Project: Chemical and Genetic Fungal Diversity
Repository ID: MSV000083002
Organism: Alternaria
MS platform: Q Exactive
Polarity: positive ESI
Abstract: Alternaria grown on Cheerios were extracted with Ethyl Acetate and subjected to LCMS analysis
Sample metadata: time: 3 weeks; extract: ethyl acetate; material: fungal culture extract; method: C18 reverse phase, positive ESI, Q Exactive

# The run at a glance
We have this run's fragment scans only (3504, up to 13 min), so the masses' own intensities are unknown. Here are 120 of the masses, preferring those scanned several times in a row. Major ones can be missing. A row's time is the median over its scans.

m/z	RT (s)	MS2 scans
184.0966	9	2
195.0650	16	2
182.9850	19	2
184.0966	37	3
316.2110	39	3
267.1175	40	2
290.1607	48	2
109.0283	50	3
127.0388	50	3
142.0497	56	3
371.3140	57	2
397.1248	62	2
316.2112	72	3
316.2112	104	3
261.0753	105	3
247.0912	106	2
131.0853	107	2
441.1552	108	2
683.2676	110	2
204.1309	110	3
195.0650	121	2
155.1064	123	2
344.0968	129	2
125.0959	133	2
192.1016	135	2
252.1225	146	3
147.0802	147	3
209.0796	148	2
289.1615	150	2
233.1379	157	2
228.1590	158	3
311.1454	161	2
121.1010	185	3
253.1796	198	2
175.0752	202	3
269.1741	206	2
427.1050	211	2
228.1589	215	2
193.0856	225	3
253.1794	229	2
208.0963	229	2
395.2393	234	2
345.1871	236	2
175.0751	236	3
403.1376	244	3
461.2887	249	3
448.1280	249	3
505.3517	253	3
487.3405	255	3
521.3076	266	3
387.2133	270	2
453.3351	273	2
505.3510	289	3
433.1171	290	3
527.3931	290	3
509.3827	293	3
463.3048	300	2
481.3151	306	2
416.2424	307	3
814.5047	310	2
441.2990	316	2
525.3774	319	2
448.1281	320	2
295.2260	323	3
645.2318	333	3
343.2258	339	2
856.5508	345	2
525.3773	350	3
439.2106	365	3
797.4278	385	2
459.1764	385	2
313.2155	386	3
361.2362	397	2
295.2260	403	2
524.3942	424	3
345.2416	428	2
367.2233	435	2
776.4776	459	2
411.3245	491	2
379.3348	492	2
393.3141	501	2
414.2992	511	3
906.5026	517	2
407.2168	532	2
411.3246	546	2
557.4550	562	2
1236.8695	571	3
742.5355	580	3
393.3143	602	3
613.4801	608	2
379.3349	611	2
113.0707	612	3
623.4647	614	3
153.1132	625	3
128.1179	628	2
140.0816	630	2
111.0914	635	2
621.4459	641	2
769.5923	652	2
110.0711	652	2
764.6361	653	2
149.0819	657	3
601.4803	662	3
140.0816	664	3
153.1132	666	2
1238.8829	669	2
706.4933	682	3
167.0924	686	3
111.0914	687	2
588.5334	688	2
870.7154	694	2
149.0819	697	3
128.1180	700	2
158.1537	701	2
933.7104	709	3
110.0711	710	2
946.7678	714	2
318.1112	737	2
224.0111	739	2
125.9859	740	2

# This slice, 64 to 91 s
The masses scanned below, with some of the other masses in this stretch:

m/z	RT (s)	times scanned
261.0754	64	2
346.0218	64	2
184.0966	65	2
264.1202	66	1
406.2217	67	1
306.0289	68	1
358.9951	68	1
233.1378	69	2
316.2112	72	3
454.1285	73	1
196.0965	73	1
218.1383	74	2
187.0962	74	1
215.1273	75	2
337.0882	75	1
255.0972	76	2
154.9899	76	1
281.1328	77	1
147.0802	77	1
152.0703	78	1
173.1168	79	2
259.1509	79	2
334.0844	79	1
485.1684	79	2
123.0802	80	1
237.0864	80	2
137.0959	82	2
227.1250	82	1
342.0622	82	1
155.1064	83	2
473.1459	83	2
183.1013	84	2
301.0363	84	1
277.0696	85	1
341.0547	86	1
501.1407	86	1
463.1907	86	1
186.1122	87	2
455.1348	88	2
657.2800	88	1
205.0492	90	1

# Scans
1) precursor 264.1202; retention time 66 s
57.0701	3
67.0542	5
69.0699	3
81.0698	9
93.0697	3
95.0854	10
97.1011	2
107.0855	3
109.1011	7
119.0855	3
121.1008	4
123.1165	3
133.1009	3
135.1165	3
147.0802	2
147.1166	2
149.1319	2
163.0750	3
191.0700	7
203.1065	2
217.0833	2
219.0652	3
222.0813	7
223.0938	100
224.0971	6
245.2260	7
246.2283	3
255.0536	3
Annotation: Likely formula C12H19NO4 ([M+Na]+, ion C12H19NNaO4+). A better scan would help confirm this.
Peaks: 67.0542 C5H7+; 81.0698 C6H9+; 95.0854 C7H11+; 109.1011 C8H13+; 191.0700 C11H11O3+; 223.0938 C10H16NaO4+ (loss of C2H3N)

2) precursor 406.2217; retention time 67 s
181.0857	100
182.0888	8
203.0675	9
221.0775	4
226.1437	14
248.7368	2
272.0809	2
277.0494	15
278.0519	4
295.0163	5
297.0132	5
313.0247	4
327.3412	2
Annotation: Best ion formula, uncertain: C22H32NO6+.
Peaks: 181.0857 C10H13O3+; 226.1437 C12H20NO3+

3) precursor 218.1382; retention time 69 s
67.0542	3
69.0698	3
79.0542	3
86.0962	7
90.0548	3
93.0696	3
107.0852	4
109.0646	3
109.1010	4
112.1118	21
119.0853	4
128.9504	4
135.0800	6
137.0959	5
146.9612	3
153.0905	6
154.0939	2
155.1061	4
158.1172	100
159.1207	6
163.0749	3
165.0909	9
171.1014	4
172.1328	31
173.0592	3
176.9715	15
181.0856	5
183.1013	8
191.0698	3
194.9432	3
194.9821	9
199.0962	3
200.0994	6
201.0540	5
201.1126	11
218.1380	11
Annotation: Ion formula C10H20NO4+; adduct and structure open.
Peaks: 86.0962 C5H12N+; 112.1118 C7H14N+; 135.0800 C9H11O+; 137.0959 C9H13O+; 153.0905 C9H13O2+; 158.1172 C8H16NO2+ (loss of C2H4O2); 165.0909 C10H13O2+ (loss of 2 H2O + NH3); 172.1328 C9H18NO2+ (loss of CH2O2); 183.1013 C10H15O3+ (loss of H2O + NH3); 201.1126 C10H17O4+ (loss of NH3); 218.1380 C10H20NO4+ (precursor)

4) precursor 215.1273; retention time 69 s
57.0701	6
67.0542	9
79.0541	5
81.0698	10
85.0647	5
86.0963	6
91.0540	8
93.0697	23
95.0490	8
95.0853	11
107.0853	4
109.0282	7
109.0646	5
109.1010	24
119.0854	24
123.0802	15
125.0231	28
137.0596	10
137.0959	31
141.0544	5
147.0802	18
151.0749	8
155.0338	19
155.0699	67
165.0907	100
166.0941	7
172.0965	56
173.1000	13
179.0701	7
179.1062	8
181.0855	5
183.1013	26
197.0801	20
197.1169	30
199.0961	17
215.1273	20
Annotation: Likely formula C11H18O4 ([M+H]+, ion C11H19O4+).
Peaks: 57.0701 C4H9+; 67.0542 C5H7+; 79.0541 C6H7+; 81.0698 C6H9+; 85.0647 C5H9O+; 91.0540 C7H7+; 93.0697 C7H9+; 95.0490 C6H7O+; 95.0853 C7H11+; 107.0853 C8H11+; 109.0282 C6H5O2+; 109.0646 C7H9O+; 109.1010 C8H13+; 119.0854 C9H11+; 123.0802 C8H11O+ (loss of C3H8O3); 137.0596 C8H9O2+; 137.0959 C9H13O+ (loss of C2H6O3); 141.0544 C7H9O3+ (loss of C4H10O); 147.0802 C10H11O+; 151.0749 C9H11O2+; 155.0699 C8H11O3+ (loss of C3H8O); 165.0907 C10H13O2+; 179.1062 C11H15O2+ (loss of 2 H2O); 181.0855 C10H13O3+; 183.1013 C10H15O3+ (loss of CH4O); 197.1169 C11H17O3+ (loss of H2O); 199.0961 C10H15O4+ (loss of CH4); 215.1273 C11H19O4+ (precursor)

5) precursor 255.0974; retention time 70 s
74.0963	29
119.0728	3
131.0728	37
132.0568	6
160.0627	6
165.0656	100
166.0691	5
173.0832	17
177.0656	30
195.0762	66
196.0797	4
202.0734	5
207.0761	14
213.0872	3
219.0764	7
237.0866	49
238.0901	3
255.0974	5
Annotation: Ion formula C11H15N2O5+; adduct and structure open. Class: Benzene and substituted derivatives.
Peaks: 131.0728 C9H9N+•; 165.0656 C8H9N2O2+ (loss of C3H6O3); 177.0656 C9H9N2O2+ (loss of C2H6O3); 195.0762 C9H11N2O3+ (loss of C2H4O2); 207.0761 C10H11N2O3+ (loss of CH4O2); 219.0764 C11H11N2O3+ (loss of 2 H2O); 237.0866 C11H13N2O4+ (loss of H2O); 255.0974 C11H15N2O5+ (precursor)

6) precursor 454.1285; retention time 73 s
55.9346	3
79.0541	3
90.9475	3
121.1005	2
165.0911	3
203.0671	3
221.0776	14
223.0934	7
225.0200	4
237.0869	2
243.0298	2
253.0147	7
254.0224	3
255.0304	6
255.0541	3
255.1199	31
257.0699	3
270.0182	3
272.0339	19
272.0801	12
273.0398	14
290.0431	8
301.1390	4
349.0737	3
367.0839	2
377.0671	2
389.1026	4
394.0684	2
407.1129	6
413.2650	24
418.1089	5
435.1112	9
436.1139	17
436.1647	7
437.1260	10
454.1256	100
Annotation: By mass alone: 165.0911 C10H13O2+, 79.0541 C6H7+. Formula: undetermined. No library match.

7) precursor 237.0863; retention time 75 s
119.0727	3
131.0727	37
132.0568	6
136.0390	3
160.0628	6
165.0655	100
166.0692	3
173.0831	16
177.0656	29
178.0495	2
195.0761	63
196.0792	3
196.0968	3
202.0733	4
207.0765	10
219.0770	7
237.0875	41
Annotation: Ion formula C11H13N2O4+; adduct and structure open. Class: Benzene and substituted derivatives.
Peaks: 131.0727 C9H9N+•; 165.0655 C8H9N2O2+ (loss of C3H4O2); 177.0656 C9H9N2O2+ (loss of C2H4O2); 195.0761 C9H11N2O3+ (loss of C2H2O); 207.0765 C10H11N2O3+ (loss of CH2O); 219.0770 C11H11N2O3+ (loss of H2O); 237.0875 C11H13N2O4+ (precursor)

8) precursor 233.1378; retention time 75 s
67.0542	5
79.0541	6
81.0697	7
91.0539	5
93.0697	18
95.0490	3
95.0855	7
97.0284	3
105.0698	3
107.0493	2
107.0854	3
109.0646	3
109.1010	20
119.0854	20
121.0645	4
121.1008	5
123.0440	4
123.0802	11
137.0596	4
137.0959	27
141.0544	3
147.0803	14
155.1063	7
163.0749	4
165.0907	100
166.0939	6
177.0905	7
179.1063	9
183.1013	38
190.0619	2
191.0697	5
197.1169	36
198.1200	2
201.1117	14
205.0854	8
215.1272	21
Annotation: Likely formula C11H20O5 ([M+H]+, ion C11H21O5+).
Peaks: 67.0542 C5H7+; 79.0541 C6H7+; 81.0697 C6H9+; 91.0539 C7H7+; 93.0697 C7H9+; 95.0855 C7H11+; 109.1010 C8H13+; 119.0854 C9H11+; 121.0645 C8H9O+; 123.0440 C7H7O2+; 123.0802 C8H11O+; 137.0596 C8H9O2+; 137.0959 C9H13O+; 147.0803 C10H11O+; 155.1063 C9H15O2+ (loss of C2H6O3); 163.0749 C10H11O2+; 165.0907 C10H13O2+; 179.1063 C11H15O2+ (loss of 3 H2O); 183.1013 C10H15O3+; 197.1169 C11H17O3+ (loss of 2 H2O); 201.1117 C10H17O4+ (loss of CH4O); 215.1272 C11H19O4+ (loss of H2O)

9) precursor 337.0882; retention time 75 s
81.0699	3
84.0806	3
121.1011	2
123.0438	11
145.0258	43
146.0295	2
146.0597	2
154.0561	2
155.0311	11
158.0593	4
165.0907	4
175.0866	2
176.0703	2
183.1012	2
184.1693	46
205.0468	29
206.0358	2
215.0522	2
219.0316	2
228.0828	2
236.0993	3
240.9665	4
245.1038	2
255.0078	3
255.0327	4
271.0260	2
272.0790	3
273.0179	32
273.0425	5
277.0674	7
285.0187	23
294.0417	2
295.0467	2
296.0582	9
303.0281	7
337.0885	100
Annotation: Precursor loses C2H4O2 to 277.0674, C5H8O4 to 205.0468. By mass alone: 158.0593 C10H8NO+, 123.0438 C7H7O2+, 84.0806 C5H10N+, 81.0699 C6H9+. Formula: undetermined. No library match.

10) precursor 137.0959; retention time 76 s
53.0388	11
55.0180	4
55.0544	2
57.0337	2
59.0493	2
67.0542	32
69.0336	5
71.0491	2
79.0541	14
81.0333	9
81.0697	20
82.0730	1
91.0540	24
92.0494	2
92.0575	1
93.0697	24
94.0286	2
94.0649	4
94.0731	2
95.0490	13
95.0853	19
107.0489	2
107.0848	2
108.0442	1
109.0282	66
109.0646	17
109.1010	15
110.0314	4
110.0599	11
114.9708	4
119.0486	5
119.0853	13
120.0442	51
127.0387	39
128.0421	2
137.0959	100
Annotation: Ion formula C9H13O+; adduct and structure open.
Peaks: 53.0388 C4H5+ (loss of C5H8O); 55.0180 C3H3O+ (loss of C6H10); 67.0542 C5H7+ (loss of C4H6O); 69.0336 C4H5O+ (loss of C5H8); 79.0541 C6H7+ (loss of C3H6O); 81.0333 C5H5O+ (loss of C4H8); 81.0697 C6H9+ (loss of C3H4O); 91.0540 C7H7+ (loss of C2H6O); 93.0697 C7H9+ (loss of C2H4O); 95.0490 C6H7O+ (loss of C3H6); 95.0853 C7H11+ (loss of C2H2O); 109.0646 C7H9O+ (loss of C2H4); 109.1010 C8H13+ (loss of CO); 119.0853 C9H11+ (loss of H2O); 137.0959 C9H13O+ (precursor)

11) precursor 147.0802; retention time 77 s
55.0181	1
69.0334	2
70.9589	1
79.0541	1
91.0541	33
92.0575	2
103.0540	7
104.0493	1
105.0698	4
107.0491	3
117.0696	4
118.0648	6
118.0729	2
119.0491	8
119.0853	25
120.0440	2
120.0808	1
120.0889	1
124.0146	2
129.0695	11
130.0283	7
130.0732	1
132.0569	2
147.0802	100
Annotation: Ion formula C10H11O+; adduct and structure open.
Peaks: 69.0334 C4H5O+ (loss of C6H6); 79.0541 C6H7+ (loss of C4H4O); 91.0541 C7H7+ (loss of C3H4O); 103.0540 C8H7+ (loss of C2H4O); 105.0698 C8H9+ (loss of C2H2O); 107.0491 C7H7O+ (loss of C3H4); 117.0696 C9H9+ (loss of CH2O); 119.0491 C8H7O+ (loss of C2H4); 119.0853 C9H11+ (loss of CO); 129.0695 C10H9+ (loss of H2O); 147.0802 C10H11O+ (precursor)

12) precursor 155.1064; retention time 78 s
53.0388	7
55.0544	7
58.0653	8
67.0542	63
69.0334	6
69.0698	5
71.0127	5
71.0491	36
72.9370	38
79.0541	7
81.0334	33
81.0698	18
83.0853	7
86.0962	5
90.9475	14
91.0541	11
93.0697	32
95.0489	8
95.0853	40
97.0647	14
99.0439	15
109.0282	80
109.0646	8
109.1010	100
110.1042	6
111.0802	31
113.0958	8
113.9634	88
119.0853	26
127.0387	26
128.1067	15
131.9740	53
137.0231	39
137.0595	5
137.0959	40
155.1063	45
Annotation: Likely formula C9H14O2 ([M+H]+, ion C9H15O2+).
Peaks: 53.0388 C4H5+; 55.0544 C4H7+; 67.0542 C5H7+ (loss of C4H8O2); 69.0334 C4H5O+ (loss of C5H10O); 69.0698 C5H9+ (loss of C4H6O2); 71.0127 C3H3O2+ (loss of C6H12); 71.0491 C4H7O+ (loss of C5H8O); 79.0541 C6H7+ (loss of C3H8O2); 81.0334 C5H5O+ (loss of C4H10O); 81.0698 C6H9+ (loss of C3H6O2); 83.0853 C6H11+ (loss of C3H4O2); 91.0541 C7H7+; 93.0697 C7H9+ (loss of C2H6O2); 95.0489 C6H7O+ (loss of C3H8O); 95.0853 C7H11+ (loss of C2H4O2); 97.0647 C6H9O+ (loss of C3H6O); 99.0439 C5H7O2+ (loss of C4H8); 109.0646 C7H9O+ (loss of C2H6O); 109.1010 C8H13+ (loss of CH2O2); 111.0802 C7H11O+ (loss of C2H4O); 113.0958 C7H13O+ (loss of C2H2O); 119.0853 C9H11+ (loss of 2 H2O); 137.0959 C9H13O+ (loss of H2O); 155.1063 C9H15O2+ (precursor)

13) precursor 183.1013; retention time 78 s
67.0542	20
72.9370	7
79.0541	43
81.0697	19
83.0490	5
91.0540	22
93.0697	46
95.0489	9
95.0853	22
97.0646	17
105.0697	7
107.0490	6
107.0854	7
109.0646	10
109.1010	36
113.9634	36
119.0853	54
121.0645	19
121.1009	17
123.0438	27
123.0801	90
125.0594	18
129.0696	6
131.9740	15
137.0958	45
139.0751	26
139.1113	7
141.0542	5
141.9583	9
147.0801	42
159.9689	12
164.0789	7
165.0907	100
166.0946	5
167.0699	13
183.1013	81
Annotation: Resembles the [M+H]+ spectrum of Dihydroactinidiolide (CC1(C)CCCC2(C)OC(=O)C=C12, m/z 181.1223); the precursor differs by +O -CH2. That gives C10H14O3 ([M+H]+). The link is tentative.
Peaks: 67.0542 C5H7+; 79.0541 C6H7+; 81.0697 C6H9+; 83.0490 C5H7O+; 91.0540 C7H7+ (loss of C3H8O3); 93.0697 C7H9+ (loss of C3H6O3); 95.0489 C6H7O+ (loss of C4H8O2); 95.0853 C7H11+ (loss of C3H4O3); 97.0646 C6H9O+ (loss of C4H6O2); 105.0697 C8H9+ (loss of C2H6O3); 107.0490 C7H7O+ (loss of C3H8O2); 107.0854 C8H11+ (loss of C2H4O3); 109.0646 C7H9O+ (loss of C3H6O2); 109.1010 C8H13+ (loss of C2H2O3); 119.0853 C9H11+ (loss of CH2O2 + H2O); 121.0645 C8H9O+ (loss of C2H6O2); 123.0438 C7H7O2+ (loss of C3H8O); 123.0801 C8H11O+ (loss of C2H4O2); 125.0594 C7H9O2+ (loss of C3H6O); 137.0958 C9H13O+ (loss of CH2O2); 139.0751 C8H11O2+ (loss of C2H4O); 139.1113 C9H15O+ (loss of CO2); 141.0542 C7H9O3+ (loss of C3H6); 147.0801 C10H11O+ (loss of 2 H2O); 165.0907 C10H13O2+ (loss of H2O); 183.1013 C10H15O3+ (precursor)

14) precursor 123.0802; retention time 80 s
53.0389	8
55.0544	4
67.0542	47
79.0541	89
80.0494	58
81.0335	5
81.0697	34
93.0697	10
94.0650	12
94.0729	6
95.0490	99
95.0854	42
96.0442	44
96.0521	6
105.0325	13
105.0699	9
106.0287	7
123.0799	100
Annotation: Likely formula C8H10O ([M+H]+, ion C8H11O+).
Peaks: 53.0389 C4H5+ (loss of C4H6O); 55.0544 C4H7+ (loss of C4H4O); 67.0542 C5H7+ (loss of C3H4O); 79.0541 C6H7+ (loss of C2H4O); 81.0335 C5H5O+ (loss of C3H6); 81.0697 C6H9+ (loss of C2H2O); 93.0697 C7H9+ (loss of CH2O); 95.0490 C6H7O+ (loss of C2H4); 95.0854 C7H11+ (loss of CO); 105.0699 C8H9+ (loss of H2O); 123.0799 C8H11O+ (precursor)

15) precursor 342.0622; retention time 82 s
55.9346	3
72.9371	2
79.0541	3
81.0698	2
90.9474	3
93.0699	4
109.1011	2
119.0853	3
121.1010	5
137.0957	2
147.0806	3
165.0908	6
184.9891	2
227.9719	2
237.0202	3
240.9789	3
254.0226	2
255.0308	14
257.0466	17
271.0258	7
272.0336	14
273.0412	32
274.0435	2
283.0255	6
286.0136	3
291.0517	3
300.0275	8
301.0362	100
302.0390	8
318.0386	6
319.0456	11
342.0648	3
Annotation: Reads as iron adduct ion (FeC13H20NO6+).

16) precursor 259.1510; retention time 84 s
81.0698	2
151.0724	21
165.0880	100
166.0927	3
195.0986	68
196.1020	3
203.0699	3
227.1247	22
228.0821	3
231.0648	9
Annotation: Likely formula C9H18N6O3 ([M+H]+, ion C9H19N6O3+).
Peaks: 165.0880 C6H9N6+; 195.0986 C7H11N6O+; 227.1247 C8H15N6O2+ (loss of CH4O)
Ranked candidates for C9H18N6O3 [M+H]+: 45% COCNc1nc(NCOC)nc(NCOC)n1; 24% COCNc1nc(N)nc(N(COC)COC)n1; 31% something else

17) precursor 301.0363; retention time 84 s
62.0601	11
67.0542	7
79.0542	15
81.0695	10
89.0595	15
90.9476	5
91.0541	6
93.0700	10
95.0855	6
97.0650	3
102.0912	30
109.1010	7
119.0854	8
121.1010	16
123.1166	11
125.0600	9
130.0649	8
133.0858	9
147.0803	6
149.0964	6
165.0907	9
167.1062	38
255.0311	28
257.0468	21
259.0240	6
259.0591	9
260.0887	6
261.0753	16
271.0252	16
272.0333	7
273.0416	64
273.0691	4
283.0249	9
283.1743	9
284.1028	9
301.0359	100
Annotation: Precursor loses CO to 273.0416, CH2O to 271.0252, CO2 to 257.0468, CH2O2 to 255.0311. By mass alone: 165.0907 C10H13O2+, 130.0649 C9H8N+, 125.0600 C7H9O2+, 119.0854 C9H11+, 97.0650 C6H9O+, 95.0855 C7H11+, 93.0700 C7H9+, 91.0541 C7H7+, 89.0595 C4H9O2+, 81.0695 C6H9+, 79.0542 C6H7+, 67.0542 C5H7+, 62.0601 C2H8NO+. Commonly read as 89.0595 (polyethylene glycol unit), though other structures fit. Formula: undetermined. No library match.

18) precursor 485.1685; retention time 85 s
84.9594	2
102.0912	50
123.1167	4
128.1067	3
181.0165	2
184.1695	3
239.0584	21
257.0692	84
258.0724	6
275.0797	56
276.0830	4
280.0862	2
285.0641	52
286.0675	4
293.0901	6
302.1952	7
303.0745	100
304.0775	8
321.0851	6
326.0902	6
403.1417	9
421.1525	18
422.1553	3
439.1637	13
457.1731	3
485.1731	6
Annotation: Precursor loses CH2O2 to 439.1637, CH2O2 + H2O to 421.1525. By mass alone: 102.0912 C5H12NO+. Tentative formulas, best first: C20H29N4O8S+, score 0.23. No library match.

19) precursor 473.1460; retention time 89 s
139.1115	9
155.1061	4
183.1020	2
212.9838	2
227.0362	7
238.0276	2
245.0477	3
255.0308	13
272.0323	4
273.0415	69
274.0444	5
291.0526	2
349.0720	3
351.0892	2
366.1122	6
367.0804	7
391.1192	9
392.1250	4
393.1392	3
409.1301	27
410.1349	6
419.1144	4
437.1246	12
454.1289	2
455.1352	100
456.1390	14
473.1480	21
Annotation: Precursor loses H2O to 455.1352, 2 H2O to 437.1246, CH2O2 + H2O to 409.1301. By mass alone: 139.1115 C9H15O+. Tentative formulas, best first: C20H24F3N4O4S+, score 0.11; C22H22FN4O7+, score 0.08. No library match.

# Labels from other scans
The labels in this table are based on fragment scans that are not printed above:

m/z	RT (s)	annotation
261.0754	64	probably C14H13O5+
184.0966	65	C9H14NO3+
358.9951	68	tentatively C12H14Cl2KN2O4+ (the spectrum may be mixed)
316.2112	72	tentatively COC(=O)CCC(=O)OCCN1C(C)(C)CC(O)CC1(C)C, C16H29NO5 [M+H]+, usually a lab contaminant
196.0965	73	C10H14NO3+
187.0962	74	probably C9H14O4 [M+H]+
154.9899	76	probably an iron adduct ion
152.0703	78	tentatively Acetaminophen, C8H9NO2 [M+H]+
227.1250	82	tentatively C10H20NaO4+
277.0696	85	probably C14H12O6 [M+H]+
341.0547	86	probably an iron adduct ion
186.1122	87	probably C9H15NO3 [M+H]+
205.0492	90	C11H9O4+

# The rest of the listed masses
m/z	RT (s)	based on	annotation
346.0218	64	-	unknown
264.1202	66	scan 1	probably C12H19NO4 [M+Na]+
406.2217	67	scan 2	tentatively C22H32NO6+
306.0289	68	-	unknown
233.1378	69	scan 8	probably C11H20O5 [M+H]+
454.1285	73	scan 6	unknown
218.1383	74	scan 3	C10H20NO4+
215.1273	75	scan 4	probably C11H18O4 [M+H]+
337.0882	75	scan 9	unknown
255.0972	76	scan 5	C11H15N2O5+
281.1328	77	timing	probably [M+Na]+ of the molecule that gives 259.1509 (C9H18N6O3)
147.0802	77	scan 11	C10H11O+
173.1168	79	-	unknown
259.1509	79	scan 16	probably C9H18N6O3 [M+H]+
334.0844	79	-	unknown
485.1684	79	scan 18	unknown
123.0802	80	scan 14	probably C8H10O [M+H]+
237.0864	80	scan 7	C11H13N2O4+
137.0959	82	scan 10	C9H13O+
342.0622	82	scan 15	probably an iron adduct ion
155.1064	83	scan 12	probably C9H14O2 [M+H]+
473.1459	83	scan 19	unknown
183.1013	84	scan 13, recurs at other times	probably C10H14O3 [M+H]+ (perhaps background, or a peak's tail)
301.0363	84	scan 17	unknown
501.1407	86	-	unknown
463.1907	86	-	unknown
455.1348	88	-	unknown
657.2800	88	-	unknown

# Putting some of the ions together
- At 79 s, 2 masses probably come from one molecule, C9H18N6O3: 259.1509 [M+H]+ and 281.1328 [M+Na]+.